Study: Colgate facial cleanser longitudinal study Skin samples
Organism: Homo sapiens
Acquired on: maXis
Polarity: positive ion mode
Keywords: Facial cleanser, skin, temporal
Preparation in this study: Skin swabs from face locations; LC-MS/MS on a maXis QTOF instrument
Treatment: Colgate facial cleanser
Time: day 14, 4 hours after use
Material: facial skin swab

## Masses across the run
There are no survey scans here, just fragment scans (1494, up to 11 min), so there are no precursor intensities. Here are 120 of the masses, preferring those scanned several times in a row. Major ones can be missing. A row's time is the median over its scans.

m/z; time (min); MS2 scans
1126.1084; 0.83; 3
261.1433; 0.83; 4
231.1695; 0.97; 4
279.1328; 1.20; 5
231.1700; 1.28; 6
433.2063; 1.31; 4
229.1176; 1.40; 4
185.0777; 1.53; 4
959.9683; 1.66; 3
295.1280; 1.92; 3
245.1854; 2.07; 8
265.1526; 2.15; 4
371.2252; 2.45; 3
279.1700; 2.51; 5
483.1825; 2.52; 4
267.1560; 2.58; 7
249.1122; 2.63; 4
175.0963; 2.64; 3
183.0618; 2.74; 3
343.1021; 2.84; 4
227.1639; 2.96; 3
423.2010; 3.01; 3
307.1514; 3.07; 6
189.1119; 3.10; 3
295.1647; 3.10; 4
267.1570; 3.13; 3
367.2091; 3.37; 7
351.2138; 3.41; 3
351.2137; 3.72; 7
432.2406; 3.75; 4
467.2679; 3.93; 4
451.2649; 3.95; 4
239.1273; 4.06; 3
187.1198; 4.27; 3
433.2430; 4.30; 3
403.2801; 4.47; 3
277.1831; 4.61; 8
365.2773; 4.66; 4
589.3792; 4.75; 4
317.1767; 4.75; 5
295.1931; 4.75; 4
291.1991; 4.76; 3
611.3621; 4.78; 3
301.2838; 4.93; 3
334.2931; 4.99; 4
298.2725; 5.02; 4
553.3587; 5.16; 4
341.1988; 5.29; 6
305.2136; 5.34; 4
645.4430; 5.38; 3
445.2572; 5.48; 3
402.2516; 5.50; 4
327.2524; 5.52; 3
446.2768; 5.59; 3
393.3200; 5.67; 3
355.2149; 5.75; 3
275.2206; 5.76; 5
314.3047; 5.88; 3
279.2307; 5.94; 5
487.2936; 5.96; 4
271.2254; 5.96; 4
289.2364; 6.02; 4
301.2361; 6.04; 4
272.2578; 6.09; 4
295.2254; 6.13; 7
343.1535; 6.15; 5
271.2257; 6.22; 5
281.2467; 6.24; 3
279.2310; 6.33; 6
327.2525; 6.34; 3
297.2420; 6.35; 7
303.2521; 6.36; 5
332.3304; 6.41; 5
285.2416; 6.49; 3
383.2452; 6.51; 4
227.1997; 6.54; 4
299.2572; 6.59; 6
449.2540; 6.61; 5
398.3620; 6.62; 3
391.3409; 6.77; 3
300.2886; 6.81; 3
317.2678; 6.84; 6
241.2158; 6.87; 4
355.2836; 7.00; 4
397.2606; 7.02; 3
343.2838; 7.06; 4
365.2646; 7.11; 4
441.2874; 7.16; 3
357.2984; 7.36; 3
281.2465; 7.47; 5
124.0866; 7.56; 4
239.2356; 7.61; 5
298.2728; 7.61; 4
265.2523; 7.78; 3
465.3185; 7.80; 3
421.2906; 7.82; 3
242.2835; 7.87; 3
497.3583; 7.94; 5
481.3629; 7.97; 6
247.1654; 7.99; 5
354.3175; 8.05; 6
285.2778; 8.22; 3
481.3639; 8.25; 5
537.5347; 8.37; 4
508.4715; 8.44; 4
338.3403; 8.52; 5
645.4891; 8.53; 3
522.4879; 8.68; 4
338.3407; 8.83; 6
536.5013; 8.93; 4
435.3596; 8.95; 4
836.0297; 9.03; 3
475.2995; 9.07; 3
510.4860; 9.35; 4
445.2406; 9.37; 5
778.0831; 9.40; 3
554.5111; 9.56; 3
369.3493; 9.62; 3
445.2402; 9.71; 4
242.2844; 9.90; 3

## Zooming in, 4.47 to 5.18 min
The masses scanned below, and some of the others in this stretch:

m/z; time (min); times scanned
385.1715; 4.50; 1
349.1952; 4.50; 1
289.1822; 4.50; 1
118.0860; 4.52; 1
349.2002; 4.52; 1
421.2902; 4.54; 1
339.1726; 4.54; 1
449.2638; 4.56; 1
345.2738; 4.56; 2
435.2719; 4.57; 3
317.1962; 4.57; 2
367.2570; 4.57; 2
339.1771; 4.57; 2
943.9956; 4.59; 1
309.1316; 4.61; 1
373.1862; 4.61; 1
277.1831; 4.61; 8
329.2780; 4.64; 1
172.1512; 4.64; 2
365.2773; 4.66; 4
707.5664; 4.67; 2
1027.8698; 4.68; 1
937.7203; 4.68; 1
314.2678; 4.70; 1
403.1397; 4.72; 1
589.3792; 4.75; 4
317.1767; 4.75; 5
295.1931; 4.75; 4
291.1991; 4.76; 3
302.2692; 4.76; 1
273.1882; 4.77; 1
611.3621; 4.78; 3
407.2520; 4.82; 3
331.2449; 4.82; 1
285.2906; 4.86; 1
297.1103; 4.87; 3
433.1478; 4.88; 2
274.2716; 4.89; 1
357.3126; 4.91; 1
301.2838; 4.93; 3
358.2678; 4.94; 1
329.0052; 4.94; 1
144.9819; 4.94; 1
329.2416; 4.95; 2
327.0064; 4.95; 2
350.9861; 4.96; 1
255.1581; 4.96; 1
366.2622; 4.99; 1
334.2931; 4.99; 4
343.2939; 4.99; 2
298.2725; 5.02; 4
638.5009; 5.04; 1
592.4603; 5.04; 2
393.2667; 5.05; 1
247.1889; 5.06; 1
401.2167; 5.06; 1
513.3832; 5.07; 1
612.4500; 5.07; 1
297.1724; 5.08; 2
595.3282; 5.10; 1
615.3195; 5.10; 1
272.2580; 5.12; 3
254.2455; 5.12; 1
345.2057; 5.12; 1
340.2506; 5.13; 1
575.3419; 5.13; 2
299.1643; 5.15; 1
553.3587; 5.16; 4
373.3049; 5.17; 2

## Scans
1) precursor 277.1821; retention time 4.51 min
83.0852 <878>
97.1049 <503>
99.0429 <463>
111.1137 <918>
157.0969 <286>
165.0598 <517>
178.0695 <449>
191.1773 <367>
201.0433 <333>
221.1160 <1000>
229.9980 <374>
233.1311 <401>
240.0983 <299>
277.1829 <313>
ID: Tentative composition C14H29O3S+. This scan alone may not settle the call.

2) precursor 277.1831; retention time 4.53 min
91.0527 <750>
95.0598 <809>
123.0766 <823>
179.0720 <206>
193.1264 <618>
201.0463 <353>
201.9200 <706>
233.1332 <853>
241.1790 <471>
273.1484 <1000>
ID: Tentative composition C14H29O3S+. This scan alone may not settle the call.

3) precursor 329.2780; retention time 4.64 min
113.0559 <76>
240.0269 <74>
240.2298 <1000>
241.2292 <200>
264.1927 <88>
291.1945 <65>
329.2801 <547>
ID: Tentative composition C18H37N2O3+. This scan alone may not settle the call.
Fragment ions: 329.2801 precursor; 240.2298 C15H30NO+

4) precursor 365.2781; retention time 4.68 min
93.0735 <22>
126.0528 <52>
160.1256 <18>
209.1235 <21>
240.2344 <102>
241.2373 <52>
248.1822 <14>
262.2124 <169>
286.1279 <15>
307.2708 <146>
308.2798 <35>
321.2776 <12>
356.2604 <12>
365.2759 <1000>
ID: [M+Na]+ of C19H38N2O3; probably Lauramidopropyl betaine, CCCCCCCCCCCC(=O)NCCC[N+](C)(C)CC(=O)[O-] or a near isomer. Class: Carboxylic acids and derivatives.
Fragment ions: 365.2759 precursor; 307.2708 C17H36N2NaO+; 262.2124 C15H29NNaO+; 126.0528 C4H9NNaO2+

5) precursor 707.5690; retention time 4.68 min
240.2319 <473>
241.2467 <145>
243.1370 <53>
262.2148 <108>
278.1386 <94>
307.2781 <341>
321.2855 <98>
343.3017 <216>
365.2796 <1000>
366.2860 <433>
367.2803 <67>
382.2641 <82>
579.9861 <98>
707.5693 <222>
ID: Comes out with scan 4, and the two masses fit one molecule, C19H38N2O3, as [M+Na]+ there and [2M+Na]+ here. Without that clue: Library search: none. Candidate ion formulas, none certain: C38H80N2O7P+, score 0.29.

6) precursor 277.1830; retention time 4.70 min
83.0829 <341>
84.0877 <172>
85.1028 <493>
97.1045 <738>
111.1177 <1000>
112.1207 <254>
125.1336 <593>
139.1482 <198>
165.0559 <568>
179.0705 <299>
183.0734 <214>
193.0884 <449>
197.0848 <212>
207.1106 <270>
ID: Tentative composition C14H29O3S+. This scan alone may not settle the call. Some main peaks are unassigned, so the spectrum may be mixed.

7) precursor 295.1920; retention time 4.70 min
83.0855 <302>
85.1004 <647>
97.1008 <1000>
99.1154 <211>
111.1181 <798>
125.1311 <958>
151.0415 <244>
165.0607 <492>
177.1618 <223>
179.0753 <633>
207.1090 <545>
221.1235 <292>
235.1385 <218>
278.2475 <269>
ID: Tentative composition C14H31O4S+. This scan alone may not settle the call.

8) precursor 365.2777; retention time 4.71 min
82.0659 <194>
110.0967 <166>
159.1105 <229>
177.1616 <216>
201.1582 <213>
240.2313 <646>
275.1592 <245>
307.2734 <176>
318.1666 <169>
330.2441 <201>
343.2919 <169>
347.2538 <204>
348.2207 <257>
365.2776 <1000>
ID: [M+Na]+ of C19H38N2O3; probably Lauramidopropyl betaine, CCCCCCCCCCCC(=O)NCCC[N+](C)(C)CC(=O)[O-] or a near isomer. Class: Carboxylic acids and derivatives. This scan alone may not settle the call.
Fragment ions: 365.2776 precursor; 240.2313 C15H30NO+; 201.1582 C10H21N2O2+; 110.0967 C7H12N+; 82.0659 C5H8N+

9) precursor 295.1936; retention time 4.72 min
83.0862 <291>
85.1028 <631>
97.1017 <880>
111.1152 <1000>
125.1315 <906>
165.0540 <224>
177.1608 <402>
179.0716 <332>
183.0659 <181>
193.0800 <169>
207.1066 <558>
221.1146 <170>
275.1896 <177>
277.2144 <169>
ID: Likely formula C14H30O4S ([M+H]+, ion C14H31O4S+). Some main peaks are unassigned, so the spectrum may be mixed.

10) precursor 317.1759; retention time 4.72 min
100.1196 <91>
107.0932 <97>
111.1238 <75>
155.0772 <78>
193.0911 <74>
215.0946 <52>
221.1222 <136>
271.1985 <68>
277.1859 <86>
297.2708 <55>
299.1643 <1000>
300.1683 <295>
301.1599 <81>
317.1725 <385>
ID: Elutes with scan 9, and together they fit one molecule, C14H30O4S, as [M+H]+ there and [M+Na]+ here. Without that clue: Tentative composition C19H25O4+. This scan alone may not settle the call.
Fragment ions: 317.1725 precursor; 299.1643 C19H23O3+

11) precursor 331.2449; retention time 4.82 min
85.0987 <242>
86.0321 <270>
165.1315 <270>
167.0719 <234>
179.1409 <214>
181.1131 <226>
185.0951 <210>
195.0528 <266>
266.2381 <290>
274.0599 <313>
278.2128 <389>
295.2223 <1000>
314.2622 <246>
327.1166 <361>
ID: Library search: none. No formula scored well. Neutral losses: 2 H2O to 295.2223.

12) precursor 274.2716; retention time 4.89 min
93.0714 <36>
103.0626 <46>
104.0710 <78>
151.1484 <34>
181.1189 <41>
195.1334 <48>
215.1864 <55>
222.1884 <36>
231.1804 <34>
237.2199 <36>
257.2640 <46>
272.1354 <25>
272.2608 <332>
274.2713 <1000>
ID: Ion formula C16H36NO2+; adduct and structure open. This scan alone may not settle the call.

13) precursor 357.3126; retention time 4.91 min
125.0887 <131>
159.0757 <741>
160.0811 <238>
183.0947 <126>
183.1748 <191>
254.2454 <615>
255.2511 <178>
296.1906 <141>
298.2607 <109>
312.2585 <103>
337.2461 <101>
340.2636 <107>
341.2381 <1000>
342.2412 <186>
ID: Tentative composition C20H41N2O3+. This scan alone may not settle the call. Some main peaks are unassigned, so the spectrum may be mixed.

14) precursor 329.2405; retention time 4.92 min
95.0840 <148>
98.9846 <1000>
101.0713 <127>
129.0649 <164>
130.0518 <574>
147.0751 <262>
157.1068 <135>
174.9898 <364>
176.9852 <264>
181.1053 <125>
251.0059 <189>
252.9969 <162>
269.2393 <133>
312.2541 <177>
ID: Ion formula C17H33N2O4+; adduct and structure open. This scan alone may not settle the call. Some main peaks are unassigned, so the spectrum may be mixed.

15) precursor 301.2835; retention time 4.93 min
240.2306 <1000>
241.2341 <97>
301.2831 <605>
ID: [M+H]+ of C17H36N2O2; probably lauramidopropyl dimethylamine oxide, CCCCCCCCCCCC(=O)NCCC[N+](C)(C)[O-] or a near isomer. Class: Fatty Acyls.
Fragment ions: 301.2831 precursor; 240.2306 C15H30NO+

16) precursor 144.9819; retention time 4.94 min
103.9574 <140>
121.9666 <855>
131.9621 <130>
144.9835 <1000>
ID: Likely iron adduct ion: FeC3H7NO2+.

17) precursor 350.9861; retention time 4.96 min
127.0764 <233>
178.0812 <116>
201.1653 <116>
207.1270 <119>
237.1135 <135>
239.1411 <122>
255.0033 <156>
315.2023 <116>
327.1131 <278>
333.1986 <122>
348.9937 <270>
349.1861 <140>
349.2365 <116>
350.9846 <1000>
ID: Tentative composition C10H13KN2NaO4S2+. Another ion of the same compound would help confirm this.

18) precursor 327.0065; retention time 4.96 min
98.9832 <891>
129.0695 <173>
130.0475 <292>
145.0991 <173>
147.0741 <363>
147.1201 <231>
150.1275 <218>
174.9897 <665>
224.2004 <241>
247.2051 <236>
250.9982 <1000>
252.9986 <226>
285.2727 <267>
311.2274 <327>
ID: [M+H]+ of C9H18Cl3O4P; a weak lead is Tris(1-chloro-2-propyl)phosphate, CC(CCl)OP(=O)(OC(C)CCl)OC(C)CCl or something close to it. Some main peaks are unassigned, so the spectrum may be mixed.

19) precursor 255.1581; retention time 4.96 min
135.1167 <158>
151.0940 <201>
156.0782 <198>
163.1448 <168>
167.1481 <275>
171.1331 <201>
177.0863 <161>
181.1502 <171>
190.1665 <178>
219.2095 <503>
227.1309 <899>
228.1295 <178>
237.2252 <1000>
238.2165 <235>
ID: Tentative composition C12H24NaO4+. This scan alone may not settle the call.

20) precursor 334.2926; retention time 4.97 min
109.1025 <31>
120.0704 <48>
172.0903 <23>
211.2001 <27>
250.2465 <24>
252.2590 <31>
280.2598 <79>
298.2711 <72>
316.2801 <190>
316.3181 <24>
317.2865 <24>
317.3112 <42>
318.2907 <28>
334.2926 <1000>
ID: Ion formula C18H40NO4+; adduct and structure open. This scan alone may not settle the call.

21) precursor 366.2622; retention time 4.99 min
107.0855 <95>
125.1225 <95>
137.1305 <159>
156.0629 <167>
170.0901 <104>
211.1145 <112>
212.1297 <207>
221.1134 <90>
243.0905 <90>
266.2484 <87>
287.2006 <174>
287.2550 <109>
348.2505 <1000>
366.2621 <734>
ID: Tentative composition C19H37NNaO4+. Another ion of the same compound would help confirm this.
Fragment ions: 366.2621 precursor; 348.2505 C19H35NNaO3+; 266.2484 C17H32NO+; 221.1134 C11H18NaO3+; 156.0629 C5H11NNaO3+; 107.0855 C8H11+

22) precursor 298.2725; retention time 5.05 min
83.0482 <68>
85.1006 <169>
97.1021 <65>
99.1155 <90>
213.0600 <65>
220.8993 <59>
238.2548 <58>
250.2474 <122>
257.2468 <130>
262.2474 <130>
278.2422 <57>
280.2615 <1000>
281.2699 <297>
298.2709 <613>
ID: Likely formula C18H35NO2 ([M+H]+, ion C18H36NO2+).
Fragment ions: 298.2709 precursor; 280.2615 C18H34NO+; 257.2468 C16H33O2+; 99.1155 C7H15+; 97.1021 C7H13+; 85.1006 C6H13+; 83.0482 C5H7O+

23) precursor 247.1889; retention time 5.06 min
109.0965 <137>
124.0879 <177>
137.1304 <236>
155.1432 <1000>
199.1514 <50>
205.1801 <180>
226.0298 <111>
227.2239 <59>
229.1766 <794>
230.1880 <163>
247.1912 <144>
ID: Probably MG 10:0, C13H26O4, as [M+H]+. This scan alone may not settle the call.
Fragment ions: 247.1912 precursor; 205.1801 C11H25O3+; 155.1432 C10H19O+

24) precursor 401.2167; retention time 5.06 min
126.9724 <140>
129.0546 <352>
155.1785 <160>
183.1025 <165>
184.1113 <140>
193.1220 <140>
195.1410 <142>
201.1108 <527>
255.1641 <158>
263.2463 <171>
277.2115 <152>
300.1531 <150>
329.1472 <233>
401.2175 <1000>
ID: Ion formula C20H33O8+; adduct and structure open. This scan alone may not settle the call.

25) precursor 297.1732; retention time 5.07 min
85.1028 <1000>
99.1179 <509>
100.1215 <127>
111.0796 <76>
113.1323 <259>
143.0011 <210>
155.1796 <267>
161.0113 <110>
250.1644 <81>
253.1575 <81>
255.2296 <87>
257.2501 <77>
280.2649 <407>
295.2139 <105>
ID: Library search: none. No formula scored well. Low-mass fragments fit 155.1796 C11H23+, 113.1323 C8H17+, 99.1179 C7H15+.

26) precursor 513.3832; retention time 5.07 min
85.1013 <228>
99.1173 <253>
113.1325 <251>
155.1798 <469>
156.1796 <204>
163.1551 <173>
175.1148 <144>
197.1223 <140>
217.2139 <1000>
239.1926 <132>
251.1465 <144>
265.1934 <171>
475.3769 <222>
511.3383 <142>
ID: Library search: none. No formula scored well. Low-mass fragments fit 163.1551 C6H19N4O+, 155.1798 C11H23+, 113.1325 C8H17+, 99.1173 C7H15+, 85.1013 C6H13+.

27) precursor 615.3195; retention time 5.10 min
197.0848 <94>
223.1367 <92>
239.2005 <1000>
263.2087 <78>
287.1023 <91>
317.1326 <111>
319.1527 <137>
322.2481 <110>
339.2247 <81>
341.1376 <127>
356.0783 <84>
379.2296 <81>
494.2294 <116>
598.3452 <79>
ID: Tentative composition C26H56NaO10S2+. This scan alone may not settle the call.
Fragment ions: 239.2005 C15H27O2+; 223.1367 C10H23O3S+; 197.0848 C7H17O4S+

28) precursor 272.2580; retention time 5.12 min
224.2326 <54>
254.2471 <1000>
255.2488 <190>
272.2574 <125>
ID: Likely formula C16H33NO2 ([M+H]+, ion C16H34NO2+). This scan alone may not settle the call.
Fragment ions: 272.2574 precursor; 254.2471 C16H32NO+

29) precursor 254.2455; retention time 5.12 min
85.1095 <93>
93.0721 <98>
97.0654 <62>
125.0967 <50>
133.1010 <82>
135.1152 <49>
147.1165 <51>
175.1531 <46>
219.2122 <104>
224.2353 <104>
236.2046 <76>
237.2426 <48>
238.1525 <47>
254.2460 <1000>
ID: Ion formula C16H32NO+; adduct and structure open. This scan alone may not settle the call.

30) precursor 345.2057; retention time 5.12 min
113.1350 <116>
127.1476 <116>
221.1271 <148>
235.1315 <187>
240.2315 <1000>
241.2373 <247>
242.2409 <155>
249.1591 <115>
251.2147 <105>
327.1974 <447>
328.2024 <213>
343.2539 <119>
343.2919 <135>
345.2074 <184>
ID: Tentative composition C21H29O4+. Some main peaks are unassigned, so the spectrum may be mixed.

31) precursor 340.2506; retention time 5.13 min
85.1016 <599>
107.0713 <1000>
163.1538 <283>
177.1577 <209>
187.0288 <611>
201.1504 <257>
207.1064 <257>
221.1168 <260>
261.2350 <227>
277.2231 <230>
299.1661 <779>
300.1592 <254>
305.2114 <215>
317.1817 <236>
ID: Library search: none. No formula scored well. Low-mass fragments fit 85.1016 C6H13+.

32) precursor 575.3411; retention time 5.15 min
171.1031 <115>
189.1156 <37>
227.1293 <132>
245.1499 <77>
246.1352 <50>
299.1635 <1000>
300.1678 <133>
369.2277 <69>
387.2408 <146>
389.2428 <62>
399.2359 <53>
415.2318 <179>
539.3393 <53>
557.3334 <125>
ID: Ion formula C29H51O11+; adduct and structure open. This scan alone may not settle the call.
Fragment ions: 557.3334 C29H49O10+; 415.2318 C21H35O8+; 399.2359 C21H35O7+; 369.2277 C20H33O6+; 299.1635 C19H23O3+; 227.1293 C12H19O4+

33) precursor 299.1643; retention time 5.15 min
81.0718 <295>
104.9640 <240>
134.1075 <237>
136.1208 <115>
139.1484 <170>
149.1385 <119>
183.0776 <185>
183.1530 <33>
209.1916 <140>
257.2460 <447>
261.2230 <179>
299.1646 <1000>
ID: Tentative composition C19H23O3+. This scan alone may not settle the call.

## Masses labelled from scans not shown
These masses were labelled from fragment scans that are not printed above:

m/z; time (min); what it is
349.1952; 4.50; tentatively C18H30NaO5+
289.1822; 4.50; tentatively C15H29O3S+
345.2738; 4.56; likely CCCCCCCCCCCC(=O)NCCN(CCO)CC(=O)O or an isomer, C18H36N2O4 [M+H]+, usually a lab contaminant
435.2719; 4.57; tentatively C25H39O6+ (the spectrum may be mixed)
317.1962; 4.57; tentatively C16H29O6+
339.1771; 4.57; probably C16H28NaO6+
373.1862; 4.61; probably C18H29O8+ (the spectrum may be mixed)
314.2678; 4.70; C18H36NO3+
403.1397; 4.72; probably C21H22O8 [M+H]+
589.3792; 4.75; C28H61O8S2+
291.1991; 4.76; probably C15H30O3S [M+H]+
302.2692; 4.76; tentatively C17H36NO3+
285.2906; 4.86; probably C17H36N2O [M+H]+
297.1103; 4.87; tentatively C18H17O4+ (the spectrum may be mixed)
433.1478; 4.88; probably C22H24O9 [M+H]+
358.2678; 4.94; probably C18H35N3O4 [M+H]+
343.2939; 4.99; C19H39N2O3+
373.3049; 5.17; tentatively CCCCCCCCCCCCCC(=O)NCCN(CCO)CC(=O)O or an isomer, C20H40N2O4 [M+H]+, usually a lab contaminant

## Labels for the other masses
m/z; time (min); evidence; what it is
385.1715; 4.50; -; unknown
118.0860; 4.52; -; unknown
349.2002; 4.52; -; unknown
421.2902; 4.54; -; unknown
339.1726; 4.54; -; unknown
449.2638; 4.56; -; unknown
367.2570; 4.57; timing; probably [M+Na]+ of the molecule that gives 345.2738 (likely CCCCCCCCCCCC(=O)NCCN(CCO)CC(=O)O or an isomer), usually a lab contaminant
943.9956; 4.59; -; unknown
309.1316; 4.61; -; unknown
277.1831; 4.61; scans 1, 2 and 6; tentatively C14H29O3S+
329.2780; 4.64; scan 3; tentatively C18H37N2O3+
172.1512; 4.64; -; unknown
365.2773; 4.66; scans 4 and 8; likely Lauramidopropyl betaine or an isomer, C19H38N2O3 [M+Na]+, usually a lab contaminant
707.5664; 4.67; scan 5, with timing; probably [2M+Na]+ of the molecule that gives 365.2773 (likely Lauramidopropyl betaine or an isomer), usually a lab contaminant
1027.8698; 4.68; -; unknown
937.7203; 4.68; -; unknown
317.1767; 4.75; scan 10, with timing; tentatively C19H25O4+, though it may just be [M+Na]+ of the molecule that gives 295.1931 (C14H30O4S)
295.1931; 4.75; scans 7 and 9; probably C14H30O4S [M+H]+ (the spectrum may be mixed)
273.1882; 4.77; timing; probably [M+H-H2O]+ of the molecule that gives 291.1991 (C15H30O3S)
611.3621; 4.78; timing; probably [2M+Na]+ of the molecule that gives 295.1931 (C14H30O4S)
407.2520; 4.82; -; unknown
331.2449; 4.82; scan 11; unknown
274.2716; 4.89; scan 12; probably C16H36NO2+
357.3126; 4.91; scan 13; tentatively C20H41N2O3+ (the spectrum may be mixed)
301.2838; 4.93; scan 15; likely lauramidopropyl dimethylamine oxide or an isomer, C17H36N2O2 [M+H]+, usually a lab contaminant
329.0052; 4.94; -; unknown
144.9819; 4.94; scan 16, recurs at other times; probably an iron adduct ion (perhaps background, or a peak's tail)
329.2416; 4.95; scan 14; probably C17H33N2O4+ (the spectrum may be mixed)
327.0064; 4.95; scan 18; tentatively Tris(1-chloro-2-propyl)phosphate or an isomer, C9H18Cl3O4P [M+H]+ (the spectrum may be mixed), usually a lab contaminant
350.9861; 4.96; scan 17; tentatively C10H13KN2NaO4S2+
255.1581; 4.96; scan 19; tentatively C12H24NaO4+
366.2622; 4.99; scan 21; tentatively C19H37NNaO4+
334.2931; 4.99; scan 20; probably C18H40NO4+
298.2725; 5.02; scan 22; probably C18H35NO2 [M+H]+
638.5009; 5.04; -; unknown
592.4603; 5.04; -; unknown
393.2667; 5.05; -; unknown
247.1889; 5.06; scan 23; likely MG 10:0, C13H26O4 [M+H]+
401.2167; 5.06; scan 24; probably C20H33O8+
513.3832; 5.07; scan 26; unknown
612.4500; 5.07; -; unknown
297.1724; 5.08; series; probably a PEG-type polymer or detergent, in a series with steps of C2H4O
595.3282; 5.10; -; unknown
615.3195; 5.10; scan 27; tentatively C26H56NaO10S2+
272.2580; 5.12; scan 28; probably C16H33NO2 [M+H]+
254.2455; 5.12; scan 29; probably C16H32NO+
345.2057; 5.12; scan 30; tentatively C21H29O4+ (the spectrum may be mixed)
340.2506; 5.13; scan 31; unknown
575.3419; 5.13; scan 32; probably C29H51O11+
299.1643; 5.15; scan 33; tentatively C19H23O3+
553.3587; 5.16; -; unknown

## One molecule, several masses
- At 4.56 min, 2 masses probably come from one molecule, likely CCCCCCCCCCCC(=O)NCCN(CCO)CC(=O)O or an isomer (C18H36N2O4), usually a lab contaminant: 345.2738 [M+H]+ and 367.2570 [M+Na]+.
- At 4.66 min, 2 masses probably come from one molecule, likely Lauramidopropyl betaine or an isomer (C19H38N2O3), usually a lab contaminant: 365.2773 [M+Na]+ and 707.5664 [2M+Na]+.
- At 4.75 min, 2 masses probably come from one molecule, C14H30O4S: 295.1931 [M+H]+ and 611.3621 [2M+Na]+.
- At 4.76 min, 2 masses probably come from one molecule, C15H30O3S: 291.1991 [M+H]+ and 273.1882 [M+H-H2O]+.